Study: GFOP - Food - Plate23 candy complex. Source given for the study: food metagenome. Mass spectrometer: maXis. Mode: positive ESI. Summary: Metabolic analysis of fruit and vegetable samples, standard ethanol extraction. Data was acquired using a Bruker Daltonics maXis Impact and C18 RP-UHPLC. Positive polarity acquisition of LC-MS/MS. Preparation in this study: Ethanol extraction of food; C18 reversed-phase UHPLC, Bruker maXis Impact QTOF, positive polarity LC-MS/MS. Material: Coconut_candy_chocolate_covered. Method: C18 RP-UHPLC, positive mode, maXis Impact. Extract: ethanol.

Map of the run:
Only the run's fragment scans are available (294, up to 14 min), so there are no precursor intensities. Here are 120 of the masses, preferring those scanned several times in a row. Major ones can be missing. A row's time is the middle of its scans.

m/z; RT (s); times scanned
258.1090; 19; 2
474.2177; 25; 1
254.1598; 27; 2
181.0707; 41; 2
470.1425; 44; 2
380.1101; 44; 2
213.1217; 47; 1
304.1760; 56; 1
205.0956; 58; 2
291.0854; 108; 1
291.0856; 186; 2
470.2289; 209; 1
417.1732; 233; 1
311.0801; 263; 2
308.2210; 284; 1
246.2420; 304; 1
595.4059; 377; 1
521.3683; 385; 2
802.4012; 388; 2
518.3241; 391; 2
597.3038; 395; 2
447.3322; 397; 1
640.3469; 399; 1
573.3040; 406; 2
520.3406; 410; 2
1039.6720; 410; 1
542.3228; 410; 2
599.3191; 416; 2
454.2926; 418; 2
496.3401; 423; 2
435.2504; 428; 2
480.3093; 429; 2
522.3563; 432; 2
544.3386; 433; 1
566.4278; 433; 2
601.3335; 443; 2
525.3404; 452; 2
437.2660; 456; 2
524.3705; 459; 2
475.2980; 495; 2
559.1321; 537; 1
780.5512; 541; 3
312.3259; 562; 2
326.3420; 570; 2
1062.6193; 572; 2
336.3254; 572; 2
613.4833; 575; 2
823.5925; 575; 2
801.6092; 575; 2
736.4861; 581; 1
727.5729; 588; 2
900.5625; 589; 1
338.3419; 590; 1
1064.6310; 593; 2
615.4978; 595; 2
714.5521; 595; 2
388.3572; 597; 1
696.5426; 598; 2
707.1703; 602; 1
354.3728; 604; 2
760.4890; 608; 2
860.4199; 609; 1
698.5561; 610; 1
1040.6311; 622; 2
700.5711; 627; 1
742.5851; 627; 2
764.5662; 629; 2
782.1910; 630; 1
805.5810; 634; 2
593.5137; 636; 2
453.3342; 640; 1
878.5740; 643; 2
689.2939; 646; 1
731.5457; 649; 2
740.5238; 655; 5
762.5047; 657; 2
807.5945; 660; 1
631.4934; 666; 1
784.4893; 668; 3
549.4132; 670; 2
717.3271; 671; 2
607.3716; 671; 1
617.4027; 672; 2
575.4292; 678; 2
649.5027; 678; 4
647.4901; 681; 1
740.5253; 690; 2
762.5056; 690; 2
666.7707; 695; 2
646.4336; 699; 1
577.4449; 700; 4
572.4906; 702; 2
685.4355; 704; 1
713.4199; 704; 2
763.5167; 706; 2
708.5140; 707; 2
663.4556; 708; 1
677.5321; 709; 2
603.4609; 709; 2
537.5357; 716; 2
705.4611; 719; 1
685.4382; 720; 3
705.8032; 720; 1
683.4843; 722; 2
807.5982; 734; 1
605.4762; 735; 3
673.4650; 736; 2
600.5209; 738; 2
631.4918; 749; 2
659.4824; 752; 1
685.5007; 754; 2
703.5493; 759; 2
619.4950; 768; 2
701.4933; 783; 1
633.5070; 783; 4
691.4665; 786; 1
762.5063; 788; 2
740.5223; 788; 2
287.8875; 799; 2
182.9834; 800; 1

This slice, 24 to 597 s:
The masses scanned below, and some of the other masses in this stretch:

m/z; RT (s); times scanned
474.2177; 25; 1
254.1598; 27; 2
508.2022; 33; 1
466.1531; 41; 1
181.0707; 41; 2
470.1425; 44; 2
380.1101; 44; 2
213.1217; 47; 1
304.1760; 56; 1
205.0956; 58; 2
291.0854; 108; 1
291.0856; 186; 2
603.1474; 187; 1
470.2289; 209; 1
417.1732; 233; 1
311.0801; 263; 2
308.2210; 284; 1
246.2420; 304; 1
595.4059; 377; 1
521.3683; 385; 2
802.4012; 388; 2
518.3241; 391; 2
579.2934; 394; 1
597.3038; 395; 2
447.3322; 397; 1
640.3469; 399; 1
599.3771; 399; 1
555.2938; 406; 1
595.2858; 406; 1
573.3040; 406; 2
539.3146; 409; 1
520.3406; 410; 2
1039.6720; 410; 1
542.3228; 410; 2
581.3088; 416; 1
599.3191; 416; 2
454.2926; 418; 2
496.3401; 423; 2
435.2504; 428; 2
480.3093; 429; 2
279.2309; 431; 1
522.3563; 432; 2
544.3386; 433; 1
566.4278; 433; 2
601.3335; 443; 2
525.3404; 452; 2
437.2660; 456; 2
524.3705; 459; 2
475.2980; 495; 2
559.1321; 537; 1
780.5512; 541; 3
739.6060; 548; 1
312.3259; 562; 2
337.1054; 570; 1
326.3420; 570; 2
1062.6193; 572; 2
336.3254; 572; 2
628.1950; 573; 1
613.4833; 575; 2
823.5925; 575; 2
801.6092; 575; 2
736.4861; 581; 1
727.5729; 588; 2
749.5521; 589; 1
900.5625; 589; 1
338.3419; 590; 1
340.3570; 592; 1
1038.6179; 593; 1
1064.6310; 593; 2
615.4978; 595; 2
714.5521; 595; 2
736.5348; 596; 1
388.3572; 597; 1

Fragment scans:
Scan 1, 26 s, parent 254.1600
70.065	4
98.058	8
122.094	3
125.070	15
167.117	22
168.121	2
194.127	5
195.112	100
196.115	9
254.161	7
[M+H]+ of C11H19N5O2; a weak lead is Verpacamide A, NC(N)=NCCCC1NC(=O)C2CCCN2C1=O or something close to it.
Peak formulas, by exact mass: 254.161: C11H20N5O2+ precursor; 195.112: C10H15N2O2+ loss of CH5N3; 194.127: C10H16N3O+ loss of CH4N2O; 167.117: C9H15N2O+ loss of C2H5N3O; 125.070: C6H9N2O+; 98.058: C5H8NO+

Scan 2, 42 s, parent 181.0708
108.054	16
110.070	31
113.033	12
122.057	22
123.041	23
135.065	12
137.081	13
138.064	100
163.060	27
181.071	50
Level 2: Theobromine | C7H8N4O2 | [M+H]+ | Cn1cnc2c1c(=O)[nH]c(=O)n2C Stereochemistry is not determined.
Peak formulas, by exact mass: 181.071: C7H9N4O2+ precursor; 163.060: C7H7N4O+ loss of H2O; 138.064: C6H8N3O+ loss of HNCO; 137.081: C6H9N4+ loss of CO2; 135.065: C6H7N4+ loss of CH2O2; 113.033: C4H5N2O2+ loss of C3H4N2; 110.070: C5H8N3+ loss of C2HNO2; 108.054: C5H6N3+ loss of C2H3NO2

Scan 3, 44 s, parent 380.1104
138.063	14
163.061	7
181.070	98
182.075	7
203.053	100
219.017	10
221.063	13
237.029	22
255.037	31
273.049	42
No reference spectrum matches. Ranked ion formulas (unconfirmed): C16H18N3O8+ 0.12.

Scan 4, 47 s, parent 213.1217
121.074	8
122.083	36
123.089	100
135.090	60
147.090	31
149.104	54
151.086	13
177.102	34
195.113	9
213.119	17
Likely formula C10H16N2O3 ([M+H]+, ion C10H17N2O3+).
Ranked candidates for C10H16N2O3 [M+H]+: 4-(5,6-dimethylpyrazin-2-yl)butane-1,2,3-triol, Cc1ncc(CC(O)C(O)CO)nc1C 0.13; Cc1cnc(C)c(CC(O)C(O)CO)n1 (in silico) 0.06; Cc1cnc(CC(O)C(O)CO)c(C)n1 (in silico) 0.03; other 0.78
Peak formulas, by exact mass: 195.113: C10H15N2O2+ loss of H2O; 177.102: C10H13N2O+ loss of 2 H2O; 151.086: C8H11N2O+ loss of C2H6O2; 149.104: C9H13N2+ loss of CH2O2 + H2O; 147.090: C9H11N2+; 135.090: C8H11N2+ loss of C2H6O3; 123.089: C7H11N2+ loss of C3H6O3; 121.074: C7H9N2+ loss of C3H8O3

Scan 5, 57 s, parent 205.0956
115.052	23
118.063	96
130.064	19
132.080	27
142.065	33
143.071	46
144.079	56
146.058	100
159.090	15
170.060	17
C11H12N2O2, seen as [M+H]+. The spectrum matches Tryptophan, NC(Cc1c[nH]c2ccccc12)C(=O)O (MSI level 2).
Peak formulas, by exact mass: 170.060: C11H8NO+ loss of H2O + NH3; 159.090: C10H11N2+ tryptophan immonium; 146.058: C9H8NO+ loss of C2H5NO; 144.079: C10H10N+ loss of CH3NO2; 142.065: C10H8N+ loss of CH5NO2; 132.080: C9H10N+ from *Cc1c[nH]c2ccccc12; 130.064: C9H8N+ indolylmethyl (quinolinium); 118.063: C8H8N+ from *c1c[nH]c2ccccc12

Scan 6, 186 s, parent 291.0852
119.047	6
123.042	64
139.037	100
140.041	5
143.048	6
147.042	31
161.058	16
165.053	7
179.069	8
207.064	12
[M+H]+, C15H14O6, Oc1cc(O)c2c(c1)OC(c1ccc(O)c(O)c1)C(O)C2, epicatechin [level 2] Ambiguous: 3`,4,4`,5,7-Pentahydroxyflavan (Oc1cc(O)c2c(c1)OC(c1ccc(O)c(O)c1)CC2O) fits too.
Peak formulas, by exact mass: 207.064: C11H11O4+ loss of C4H4O2; 179.069: C10H11O3+; 165.053: C9H9O3+; 161.058: C10H9O2+; 147.042: C9H7O2+; 143.048: C10H7O+; 139.037: C7H7O3+; 123.042: C7H7O2+; 119.047: C8H7O+

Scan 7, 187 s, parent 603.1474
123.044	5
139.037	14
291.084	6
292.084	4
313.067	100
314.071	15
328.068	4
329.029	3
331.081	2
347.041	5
Comes out with scan 6, and together they fit one molecule, C15H14O6, as [M+H]+ there and [2M+Na]+ here. That would make the ion C30H28NaO12+.
Peak formulas, by exact mass: 291.084: C15H15O6+; 139.037: C7H7O3+; 123.044: C7H7O2+

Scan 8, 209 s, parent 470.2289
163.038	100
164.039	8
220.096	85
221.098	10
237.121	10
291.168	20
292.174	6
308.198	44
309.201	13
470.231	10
[M+H]+ of C25H31N3O6; a weak lead is NCCCN(CCCCNC(=O)C=Cc1ccc(O)c(O)c1)C(=O)C=Cc1ccc(O)c(O)c1 or something close to it.
Peak formulas, by exact mass: 308.198: C21H26NO+; 291.168: C16H23N2O3+; 237.121: C12H17N2O3+; 220.096: C12H14NO3+; 163.038: C9H7O3+

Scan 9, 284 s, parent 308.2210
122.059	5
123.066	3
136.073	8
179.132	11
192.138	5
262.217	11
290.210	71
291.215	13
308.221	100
Likely formula C18H29NO3 ([M+H]+, ion C18H30NO3+).
Peak formulas, by exact mass: 308.221: C18H30NO3+ precursor; 290.210: C18H28NO2+ loss of H2O; 192.138: C12H18NO+; 136.073: C8H10NO+; 122.059: C7H8NO+

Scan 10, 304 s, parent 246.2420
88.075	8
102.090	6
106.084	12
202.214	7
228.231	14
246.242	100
The ion is C14H32NO2+.
Peak formulas, by exact mass: 246.242: C14H32NO2+ precursor; 228.231: C14H30NO+ loss of H2O; 202.214: C12H28NO+ loss of C2H4O

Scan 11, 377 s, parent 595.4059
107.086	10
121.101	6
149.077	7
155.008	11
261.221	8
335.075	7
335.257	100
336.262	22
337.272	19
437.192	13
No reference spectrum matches. No confident formula. By mass alone: 121.101 C9H13+, 107.086 C8H11+.

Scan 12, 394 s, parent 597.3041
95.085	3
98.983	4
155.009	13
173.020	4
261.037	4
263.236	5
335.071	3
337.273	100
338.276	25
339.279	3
A weak lead: LPI 18:2, C27H49O12P, [M+H]+.
Peak formulas, by exact mass: 337.273: C21H37O3+; 263.236: C18H31O+; 173.020: C3H10O6P+; 155.009: C3H8O5P+; 98.983: H4O4P+

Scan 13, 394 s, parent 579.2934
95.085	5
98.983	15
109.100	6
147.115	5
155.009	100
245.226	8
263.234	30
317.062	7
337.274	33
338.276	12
Appears at about the same time as scan 12, and the two masses fit one molecule, C27H49O12P, as [M+H]+ there and [M+H-H2O]+ here. The ion is then C27H48O11P+.
Peak formulas, by exact mass: 263.234: C18H31O+; 245.226: C18H29+; 155.009: C3H8O5P+; 147.115: C11H15+; 109.100: C8H13+; 98.983: H4O4P+; 95.085: C7H11+

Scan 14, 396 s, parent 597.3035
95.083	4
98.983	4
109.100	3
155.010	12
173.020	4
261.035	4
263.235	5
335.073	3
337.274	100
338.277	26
The ion is C27H50O12P+.

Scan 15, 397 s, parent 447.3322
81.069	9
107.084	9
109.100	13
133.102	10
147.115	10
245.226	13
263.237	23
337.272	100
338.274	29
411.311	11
Likely formula C24H46O7 ([M+H]+, ion C24H47O7+).
Ranked candidates for C24H46O7 [M+H]+: CCCCCCC(O)CC=CCCCCCCCC(=O)OCC(O)COCC(O)CO (in silico) 0.13; CCCCCCC(O)CC=CCCCCCCCC(=O)OCC(CO)OCC(O)CO 0.06; CCCCCCCCC(=CCCCCCCCC(=O)OCC(O)CO)OCC(O)CO 0.04; other 0.77
Peak formulas, by exact mass: 337.272: C21H37O3+; 147.115: C11H15+; 109.100: C8H13+; 107.084: C8H11+; 81.069: C6H9+

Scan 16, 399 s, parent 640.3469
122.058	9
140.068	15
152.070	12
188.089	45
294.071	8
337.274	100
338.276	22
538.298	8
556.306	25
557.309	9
Likely formula C29H54NO12P ([M+H]+, ion C29H55NO12P+).
Ranked candidates for C29H54NO12P [M+H]+: CCCCCC=CCC=CCCCCCCCC(=O)OCC(O)COP(=O)(O)OCCNCC1(O)OCC(O)C(O)C1O 0.44; CCCCCC=CCC=CCCCCCCCC(=O)OC(CO)COP(=O)(O)OCCNCC1(O)OCC(O)C(O)C1O 0.27; Hexosyl LPE 18:2, CCCCCC=CCC=CCCCCCCCC(=O)OC(CO)COP(=O)(O)OCCNC1OC(CO)C(O)C(O)C1O 0.06; other 0.23
Peak formulas, by exact mass: 188.089: C8H14NO4+; 152.070: C8H10NO2+; 140.068: C7H10NO2+; 122.058: C7H8NO+

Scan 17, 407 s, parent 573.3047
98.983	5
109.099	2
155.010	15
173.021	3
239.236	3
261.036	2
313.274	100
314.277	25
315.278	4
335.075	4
The ion is C25H50O12P+.

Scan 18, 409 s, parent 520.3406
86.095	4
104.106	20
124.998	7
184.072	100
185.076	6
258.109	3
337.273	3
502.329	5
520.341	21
Lipid: LPC 18:2 (C26H50NO7P, [M+H]+).
Peak formulas, by exact mass: 520.341: C26H51NO7P+ precursor; 124.998: C2H6O4P+; 104.106: C5H14NO+

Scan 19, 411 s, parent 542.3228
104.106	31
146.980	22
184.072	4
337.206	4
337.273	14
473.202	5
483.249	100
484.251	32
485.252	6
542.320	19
Elutes with scan 18, and the two masses fit one molecule, C26H50NO7P, as [M+H]+ there and [M+Na]+ here. So this ion is probably C26H50NNaO7P+.

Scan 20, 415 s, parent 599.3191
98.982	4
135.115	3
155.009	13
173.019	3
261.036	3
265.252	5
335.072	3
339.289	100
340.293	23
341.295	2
Likely formula C27H51O12P ([M+H]+, ion C27H52O12P+).
Peak formulas, by exact mass: 339.289: C21H39O3+; 265.252: C18H33O+; 155.009: C3H8O5P+

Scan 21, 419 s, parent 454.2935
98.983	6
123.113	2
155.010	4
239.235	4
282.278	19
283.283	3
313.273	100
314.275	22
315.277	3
LPE 16:0, C21H44NO7P, [M+H]+; lysophosphatidylethanolamine by its class-specific fragments.
Peak formulas, by exact mass: 313.273: C19H37O3+; 282.278: C18H36NO+; 98.983: H4O4P+

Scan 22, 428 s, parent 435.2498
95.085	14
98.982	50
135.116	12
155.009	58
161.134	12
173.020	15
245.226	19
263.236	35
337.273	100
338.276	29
A weak lead: LPA 18:2, C21H39O7P, [M+H]+.
Peak formulas, by exact mass: 337.273: C21H37O3+ loss of H3PO4; 263.236: C18H31O+; 173.020: C3H10O6P+; 155.009: C3H8O5P+; 135.116: C10H15+; 98.982: H4O4P+; 95.085: C7H11+

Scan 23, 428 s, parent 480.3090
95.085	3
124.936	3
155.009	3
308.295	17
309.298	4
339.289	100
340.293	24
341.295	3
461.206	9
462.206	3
LPE 18:1, C23H46NO7P, [M+H]+; lysophosphatidylethanolamine by its class-specific fragments.
Peak formulas, by exact mass: 339.289: C21H39O3+

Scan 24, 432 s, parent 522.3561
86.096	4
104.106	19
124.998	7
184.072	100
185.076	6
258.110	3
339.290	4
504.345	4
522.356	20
Fragments are those of a lysophosphatidylcholine. Mass fits LPC 18:1, C26H52NO7P, as [M+H]+.
Peak formulas, by exact mass: 522.356: C26H53NO7P+ precursor; 184.072: C5H15NO4P+; 124.998: C2H6O4P+; 104.106: C5H14NO+

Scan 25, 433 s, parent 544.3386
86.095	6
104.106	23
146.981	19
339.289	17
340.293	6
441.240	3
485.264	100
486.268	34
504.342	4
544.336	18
Elutes with scan 24, and the two masses fit one molecule, C26H52NO7P, as [M+H]+ there and [M+Na]+ here. So this ion is probably C26H52NNaO7P+.
Peak formulas, by exact mass: 544.336: C26H52NNaO7P+ precursor; 485.264: C23H43NaO7P+ loss of C3H9N; 146.981: C2H5NaO4P+; 104.106: C5H14NO+; 86.095: C5H12N+

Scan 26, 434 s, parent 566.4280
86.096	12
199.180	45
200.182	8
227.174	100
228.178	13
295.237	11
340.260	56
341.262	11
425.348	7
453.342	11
Likely formula C30H55N5O5 ([M+H]+, ion C30H56N5O5+).
Ranked candidates for C30H55N5O5 [M+H]+: CC(C)CC1NC(=O)C(CC(C)C)NC(=O)C(CC(C)C)NC(=O)C(CC(C)C)NC(=O)C(CC(C)C)NC1=O 0.19; Viscumamide, CCC(C)C1NC(=O)C(CC(C)C)NC(=O)C(C(C)CC)NC(=O)C(CC(C)C)NC(=O)C(CC(C)C)NC1=O 0.13; Clavatustide C, CCC(C)C1NC(=O)C(CC(C)C)NC(=O)C(CC(C)C)NC(=O)C(CC(C)C)NC(=O)C(C(C)CC)NC1=O 0.07; Cyclo-(L-Ile-Leu-Leu-Leu-Leu), CCC(C)C1NC(=O)C(CC(C)C)NC(=O)C(CC(C)C)NC(=O)C(CC(C)C)NC(=O)C(CC(C)C)NC1=O 0.07; other 0.54
Peak formulas, by exact mass: 227.174: C12H23N2O2+; 199.180: C11H23N2O+; 86.096: C5H12N+

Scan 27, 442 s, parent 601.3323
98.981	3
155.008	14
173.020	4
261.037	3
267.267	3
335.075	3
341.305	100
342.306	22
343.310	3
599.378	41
The ion is C27H54O12P+. This scan alone may not settle the call.

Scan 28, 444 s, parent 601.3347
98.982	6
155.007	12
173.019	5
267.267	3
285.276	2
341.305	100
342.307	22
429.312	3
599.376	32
Likely the lipid LPI 18:0 (C27H53O12P, [M+H]+).
Peak formulas, by exact mass: 341.305: C21H41O3+; 173.019: C3H10O6P+; 98.982: H4O4P+

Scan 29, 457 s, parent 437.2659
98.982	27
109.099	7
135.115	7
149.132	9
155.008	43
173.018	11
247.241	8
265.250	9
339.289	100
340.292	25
Tentative: LPA 18:1 (C21H41O7P, [M+H]+). Double-bond position and branching are not determined.
Peak formulas, by exact mass: 339.289: C21H39O3+ loss of H3PO4; 265.250: C18H33O+; 247.241: C18H31+; 173.018: C3H10O6P+; 155.008: C3H8O5P+; 149.132: C11H17+; 135.115: C10H15+; 98.982: H4O4P+

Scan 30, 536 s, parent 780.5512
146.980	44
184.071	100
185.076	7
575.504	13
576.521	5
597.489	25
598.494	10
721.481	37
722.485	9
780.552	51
Tentative composition C42H80NNaO8P+.
Peak formulas, by exact mass: 780.552: C42H80NNaO8P+ precursor; 146.980: C2H5NaO4P+

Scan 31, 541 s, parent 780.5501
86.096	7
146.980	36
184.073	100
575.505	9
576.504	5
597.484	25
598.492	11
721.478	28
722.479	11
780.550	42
Tentative composition C42H80NNaO8P+.
Peak formulas, by exact mass: 780.550: C42H80NNaO8P+ precursor; 146.980: C2H5NaO4P+; 86.096: C5H12N+

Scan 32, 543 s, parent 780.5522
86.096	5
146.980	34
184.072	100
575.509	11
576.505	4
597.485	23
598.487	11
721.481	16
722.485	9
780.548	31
Tentative composition C42H80NNaO8P+.
Peak formulas, by exact mass: 780.548: C42H80NNaO8P+ precursor; 597.485: C39H65O4+; 146.980: C2H5NaO4P+; 86.096: C5H12N+

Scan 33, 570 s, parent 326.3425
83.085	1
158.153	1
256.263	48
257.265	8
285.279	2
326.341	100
Likely formula C21H43NO ([M+H]+, ion C21H44NO+).
Ranked candidates for C21H43NO [M+H]+: amylamine-C16:0, CCCCCCCCCCCCCCCC(=O)NCCCCC 0.16; N-(3-methylbutyl)hexadecanamide, CCCCCCCCCCCCCCCC(=O)NCCC(C)C 0.10; CCCCCCCCCCCCCCCC(=O)NCC(C)CC (in silico) 0.06; other 0.68
Peak formulas, by exact mass: 326.341: C21H44NO+ precursor; 256.263: C16H34NO+ loss of C5H10

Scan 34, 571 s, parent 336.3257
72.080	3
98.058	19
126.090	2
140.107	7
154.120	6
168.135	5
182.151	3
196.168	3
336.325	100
A weak lead: FA 18:1 amide of pyrrolidine, C22H41NO, [M+H]+.
Peak formulas, by exact mass: 336.325: C22H42NO+ precursor; 196.168: C12H22NO+; 182.151: C11H20NO+; 154.120: C9H16NO+; 126.090: C7H12NO+; 98.058: C5H8NO+; 72.080: C4H10N+

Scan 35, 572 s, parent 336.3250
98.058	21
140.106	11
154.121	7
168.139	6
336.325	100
Likely the lipid FA 18:1 amide of pyrrolidine (C22H41NO, [M+H]+).
Peak formulas, by exact mass: 336.325: C22H42NO+ precursor; 154.121: C9H16NO+; 140.106: C8H14NO+; 98.058: C5H8NO+

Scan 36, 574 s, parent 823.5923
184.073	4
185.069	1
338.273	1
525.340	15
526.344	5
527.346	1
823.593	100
Tentative composition C44H85N2NaO8P+. Another ion of the same compound would help confirm this.

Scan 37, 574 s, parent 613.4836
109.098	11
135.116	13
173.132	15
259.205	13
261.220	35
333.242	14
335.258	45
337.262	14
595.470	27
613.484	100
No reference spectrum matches. No confident formula. Mass differences fit H2O to 595.470. By mass alone: 135.116 C10H15+.

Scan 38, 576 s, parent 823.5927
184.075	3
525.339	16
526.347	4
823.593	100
Tentative composition C44H85N2NaO8P+. Another ion of the same compound would help confirm this.
Peak formulas, by exact mass: 823.593: C44H85N2NaO8P+ precursor; 526.347: C25H53NO8P+; 184.075: C12H10NO+

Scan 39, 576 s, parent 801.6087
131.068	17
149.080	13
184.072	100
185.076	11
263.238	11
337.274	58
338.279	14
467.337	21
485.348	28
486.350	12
Tentative composition C44H86N2O8P+. Another ion of the same compound would help confirm this.
Peak formulas, by exact mass: 485.348: C26H50N2O4P+; 467.337: C26H48N2O3P+; 149.080: C6H13O4+; 131.068: C6H11O3+

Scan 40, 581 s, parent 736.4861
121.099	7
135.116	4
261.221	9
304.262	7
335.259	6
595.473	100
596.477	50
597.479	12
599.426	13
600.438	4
The ion is C41H71NO8P+.

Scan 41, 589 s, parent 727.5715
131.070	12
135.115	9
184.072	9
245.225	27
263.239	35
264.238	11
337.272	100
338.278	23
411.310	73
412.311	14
Tentative composition C39H81N2NaO6P+. The call may need more than this one scan.
Peak formulas, by exact mass: 245.225: C18H29+; 135.115: C10H15+

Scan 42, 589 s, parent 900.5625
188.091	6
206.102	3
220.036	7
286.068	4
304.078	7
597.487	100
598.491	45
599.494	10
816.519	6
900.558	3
Likely formula C47H82NO13P ([M+H]+, ion C47H83NO13P+).
Peak formulas, by exact mass: 900.558: C47H83NO13P+ precursor; 597.487: C39H65O4+; 188.091: C8H14NO4+

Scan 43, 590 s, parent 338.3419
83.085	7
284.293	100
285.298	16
The ion is C22H44NO+.
Peak formulas, by exact mass: 284.293: C18H38NO+ loss of C4H6; 83.085: C6H11+

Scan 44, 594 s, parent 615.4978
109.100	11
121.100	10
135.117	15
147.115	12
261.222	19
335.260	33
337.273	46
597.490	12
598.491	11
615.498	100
Likely formula C39H66O5 ([M+H]+, ion C39H67O5+). Class: Glycerolipids.
Peak formulas, by exact mass: 615.498: C39H67O5+ precursor; 337.273: C21H37O3+; 147.115: C11H15+; 135.117: C10H15+; 121.100: C9H13+; 109.100: C8H13+

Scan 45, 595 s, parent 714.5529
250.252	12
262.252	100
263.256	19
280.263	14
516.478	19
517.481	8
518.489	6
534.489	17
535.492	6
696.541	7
A weak lead: HexCer 34:2;O3, C40H75NO9, [M+H]+.
Peak formulas, by exact mass: 518.489: C34H64NO2+; 280.263: C18H34NO+; 262.252: C18H32N+; 250.252: C17H32N+

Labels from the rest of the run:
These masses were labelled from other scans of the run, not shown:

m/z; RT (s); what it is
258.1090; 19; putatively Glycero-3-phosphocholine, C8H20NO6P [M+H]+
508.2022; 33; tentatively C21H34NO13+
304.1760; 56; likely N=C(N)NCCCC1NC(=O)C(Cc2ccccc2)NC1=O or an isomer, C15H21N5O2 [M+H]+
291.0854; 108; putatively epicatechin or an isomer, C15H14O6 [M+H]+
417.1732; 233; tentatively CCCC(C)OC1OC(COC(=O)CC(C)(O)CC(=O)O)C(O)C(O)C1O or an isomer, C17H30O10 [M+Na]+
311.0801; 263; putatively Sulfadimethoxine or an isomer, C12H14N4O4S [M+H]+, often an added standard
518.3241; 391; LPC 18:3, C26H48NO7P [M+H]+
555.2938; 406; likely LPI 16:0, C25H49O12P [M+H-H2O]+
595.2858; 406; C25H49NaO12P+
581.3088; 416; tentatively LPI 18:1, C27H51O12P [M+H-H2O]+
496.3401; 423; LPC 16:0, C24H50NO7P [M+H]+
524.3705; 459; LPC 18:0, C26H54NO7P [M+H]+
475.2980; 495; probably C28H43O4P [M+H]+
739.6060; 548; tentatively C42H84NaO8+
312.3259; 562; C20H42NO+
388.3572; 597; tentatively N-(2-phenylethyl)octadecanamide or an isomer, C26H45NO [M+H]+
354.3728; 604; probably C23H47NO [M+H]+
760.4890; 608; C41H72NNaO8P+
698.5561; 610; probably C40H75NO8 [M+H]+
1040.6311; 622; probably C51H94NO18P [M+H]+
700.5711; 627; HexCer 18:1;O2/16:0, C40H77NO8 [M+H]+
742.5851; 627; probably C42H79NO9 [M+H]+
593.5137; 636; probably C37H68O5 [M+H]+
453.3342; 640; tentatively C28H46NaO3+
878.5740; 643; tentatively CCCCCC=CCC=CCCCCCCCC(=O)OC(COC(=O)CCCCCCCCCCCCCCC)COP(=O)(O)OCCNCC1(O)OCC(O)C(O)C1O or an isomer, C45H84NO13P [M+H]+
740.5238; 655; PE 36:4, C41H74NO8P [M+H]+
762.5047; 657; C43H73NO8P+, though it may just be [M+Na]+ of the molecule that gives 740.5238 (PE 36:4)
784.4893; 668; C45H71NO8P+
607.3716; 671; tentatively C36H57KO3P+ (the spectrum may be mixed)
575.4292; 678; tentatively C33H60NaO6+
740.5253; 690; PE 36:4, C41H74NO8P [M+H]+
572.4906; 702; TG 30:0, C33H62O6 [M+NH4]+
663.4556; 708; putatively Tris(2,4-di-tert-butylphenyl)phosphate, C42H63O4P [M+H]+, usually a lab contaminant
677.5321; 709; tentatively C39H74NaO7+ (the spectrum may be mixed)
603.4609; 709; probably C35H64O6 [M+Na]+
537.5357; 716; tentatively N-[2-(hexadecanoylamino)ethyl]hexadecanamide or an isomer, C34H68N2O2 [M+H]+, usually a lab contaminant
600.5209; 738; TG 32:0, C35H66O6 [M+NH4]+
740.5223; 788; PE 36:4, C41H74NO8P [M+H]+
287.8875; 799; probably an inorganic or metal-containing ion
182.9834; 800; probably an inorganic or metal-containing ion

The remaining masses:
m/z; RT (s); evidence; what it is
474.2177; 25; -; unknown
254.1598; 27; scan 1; tentatively Verpacamide A or an isomer, C11H19N5O2 [M+H]+
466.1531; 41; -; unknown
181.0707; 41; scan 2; putatively Theobromine, C7H8N4O2 [M+H]+
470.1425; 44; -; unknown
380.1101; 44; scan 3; unknown
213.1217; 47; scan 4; probably C10H16N2O3 [M+H]+
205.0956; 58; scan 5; putatively Tryptophan, C11H12N2O2 [M+H]+
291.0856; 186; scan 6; putatively epicatechin or an isomer, C15H14O6 [M+H]+
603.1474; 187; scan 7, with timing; probably [2M+Na]+ of the molecule that gives 291.0856 (putatively epicatechin or an isomer)
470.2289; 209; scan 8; tentatively NCCCN(CCCCNC(=O)C=Cc1ccc(O)c(O)c1)C(=O)C=Cc1ccc(O)c(O)c1 or an isomer, C25H31N3O6 [M+H]+
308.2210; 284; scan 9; probably C18H29NO3 [M+H]+
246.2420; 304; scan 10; C14H32NO2+
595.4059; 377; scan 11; unknown
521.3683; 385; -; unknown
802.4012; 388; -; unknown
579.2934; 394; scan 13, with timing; probably [M+H-H2O]+ of the molecule that gives 597.3038 (tentatively LPI 18:2)
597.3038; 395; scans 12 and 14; tentatively LPI 18:2, C27H49O12P [M+H]+
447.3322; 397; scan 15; probably C24H46O7 [M+H]+
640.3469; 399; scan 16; probably C29H54NO12P [M+H]+
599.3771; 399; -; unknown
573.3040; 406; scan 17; probably C25H50O12P+
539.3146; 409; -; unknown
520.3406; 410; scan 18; LPC 18:2, C26H50NO7P [M+H]+
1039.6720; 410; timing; probably [2M+H]+ of the molecule that gives 520.3406 (LPC 18:2)
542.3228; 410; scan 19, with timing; probably [M+Na]+ of the molecule that gives 520.3406 (LPC 18:2)
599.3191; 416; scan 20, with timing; probably [M+H]+ of the molecule that gives 581.3088 (tentatively LPI 18:1)
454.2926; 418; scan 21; LPE 16:0, C21H44NO7P [M+H]+
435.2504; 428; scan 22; tentatively LPA 18:2, C21H39O7P [M+H]+
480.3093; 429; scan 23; LPE 18:1, C23H46NO7P [M+H]+
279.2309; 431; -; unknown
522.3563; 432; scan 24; LPC 18:1, C26H52NO7P [M+H]+
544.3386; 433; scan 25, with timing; probably [M+Na]+ of the molecule that gives 522.3563 (LPC 18:1)
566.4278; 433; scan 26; probably C30H55N5O5 [M+H]+
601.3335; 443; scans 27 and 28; likely LPI 18:0, C27H53O12P [M+H]+
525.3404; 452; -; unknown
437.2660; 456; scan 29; tentatively LPA 18:1 or an isomer, C21H41O7P [M+H]+
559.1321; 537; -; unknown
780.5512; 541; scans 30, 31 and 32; tentatively C42H80NNaO8P+
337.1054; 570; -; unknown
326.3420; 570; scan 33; probably C21H43NO [M+H]+
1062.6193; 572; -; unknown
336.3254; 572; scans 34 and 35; likely FA 18:1 amide of pyrrolidine, C22H41NO [M+H]+, usually a lab contaminant
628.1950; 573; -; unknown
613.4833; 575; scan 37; unknown
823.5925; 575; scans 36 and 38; tentatively C44H85N2NaO8P+
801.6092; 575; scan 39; tentatively C44H86N2O8P+
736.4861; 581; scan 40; probably C41H71NO8P+
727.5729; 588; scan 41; tentatively C39H81N2NaO6P+
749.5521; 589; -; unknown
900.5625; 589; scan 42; probably C47H82NO13P [M+H]+
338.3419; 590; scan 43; C22H44NO+
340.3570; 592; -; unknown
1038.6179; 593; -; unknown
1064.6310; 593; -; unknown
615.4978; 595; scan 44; probably C39H66O5 [M+H]+
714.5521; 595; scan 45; tentatively HexCer 34:2;O3, C40H75NO9 [M+H]+
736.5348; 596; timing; probably [M+Na]+ of the molecule that gives 714.5521 (tentatively HexCer 34:2;O3)
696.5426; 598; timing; probably [M+H-H2O]+ of the molecule that gives 714.5521 (tentatively HexCer 34:2;O3)
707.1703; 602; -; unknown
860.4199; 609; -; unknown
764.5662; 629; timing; probably [M+Na]+ of the molecule that gives 742.5851 (C42H79NO9)
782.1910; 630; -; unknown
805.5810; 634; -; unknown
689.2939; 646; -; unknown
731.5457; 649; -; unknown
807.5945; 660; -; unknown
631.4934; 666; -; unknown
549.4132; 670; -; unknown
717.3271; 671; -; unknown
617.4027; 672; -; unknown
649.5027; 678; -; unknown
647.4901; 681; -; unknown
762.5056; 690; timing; probably [M+Na]+ of the molecule that gives 740.5253 (PE 36:4)
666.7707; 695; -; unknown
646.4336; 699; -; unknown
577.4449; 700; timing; probably [M+Na]+ of the molecule that gives 572.4906 (TG 30:0)
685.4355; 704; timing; probably [M+Na]+ of the molecule that gives 663.4556 (putatively Tris(2,4-di-tert-butylphenyl)phosphate), usually a lab contaminant
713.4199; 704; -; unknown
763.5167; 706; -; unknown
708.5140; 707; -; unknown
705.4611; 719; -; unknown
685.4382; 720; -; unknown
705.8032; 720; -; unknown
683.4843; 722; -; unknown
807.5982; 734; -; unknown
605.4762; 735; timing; probably [M+Na]+ of the molecule that gives 600.5209 (TG 32:0)
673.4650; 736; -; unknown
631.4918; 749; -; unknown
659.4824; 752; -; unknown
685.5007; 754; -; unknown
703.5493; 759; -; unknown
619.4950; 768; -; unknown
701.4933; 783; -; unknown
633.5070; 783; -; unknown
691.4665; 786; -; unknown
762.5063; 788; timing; probably [M+Na]+ of the molecule that gives 740.5223 (PE 36:4)

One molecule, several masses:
- At 186 s, 2 masses probably come from one molecule, putatively epicatechin or an isomer (C15H14O6): 291.0856 [M+H]+ and 603.1474 [2M+Na]+.
- At 395 s, 2 masses probably come from one molecule, tentatively LPI 18:2 (C27H49O12P): 597.3038 [M+H]+ and 579.2934 [M+H-H2O]+.
- At 410 s, 3 masses probably come from one molecule, LPC 18:2 (C26H50NO7P): 520.3406 [M+H]+, 542.3228 [M+Na]+ and 1039.6720 [2M+H]+.
- At 416 s, 2 masses probably come from one molecule, tentatively LPI 18:1 (C27H51O12P): 581.3088 [M+H-H2O]+ and 599.3191 [M+H]+.
- At 432 s, 2 masses probably come from one molecule, LPC 18:1 (C26H52NO7P): 522.3563 [M+H]+ and 544.3386 [M+Na]+.
- At 595 s, 3 masses probably come from one molecule, tentatively HexCer 34:2;O3 (C40H75NO9): 714.5521 [M+H]+, 736.5348 [M+Na]+ and 696.5426 [M+H-H2O]+.
- At 627 s, 2 masses probably come from one molecule, C42H79NO9: 742.5851 [M+H]+ and 764.5662 [M+Na]+.
- At 690 s, 2 masses probably come from one molecule, PE 36:4 (C41H74NO8P): 740.5253 [M+H]+ and 762.5056 [M+Na]+.
- At 702 s, 2 masses probably come from one molecule, TG 30:0 (C33H62O6): 572.4906 [M+NH4]+ and 577.4449 [M+Na]+.
- At 708 s, 2 masses probably come from one molecule, putatively Tris(2,4-di-tert-butylphenyl)phosphate (C42H63O4P), usually a lab contaminant: 663.4556 [M+H]+ and 685.4355 [M+Na]+.
- At 738 s, 2 masses probably come from one molecule, TG 32:0 (C35H66O6): 600.5209 [M+NH4]+ and 605.4762 [M+Na]+.
- At 788 s, 2 masses probably come from one molecule, PE 36:4 (C41H74NO8P): 740.5223 [M+H]+ and 762.5063 [M+Na]+.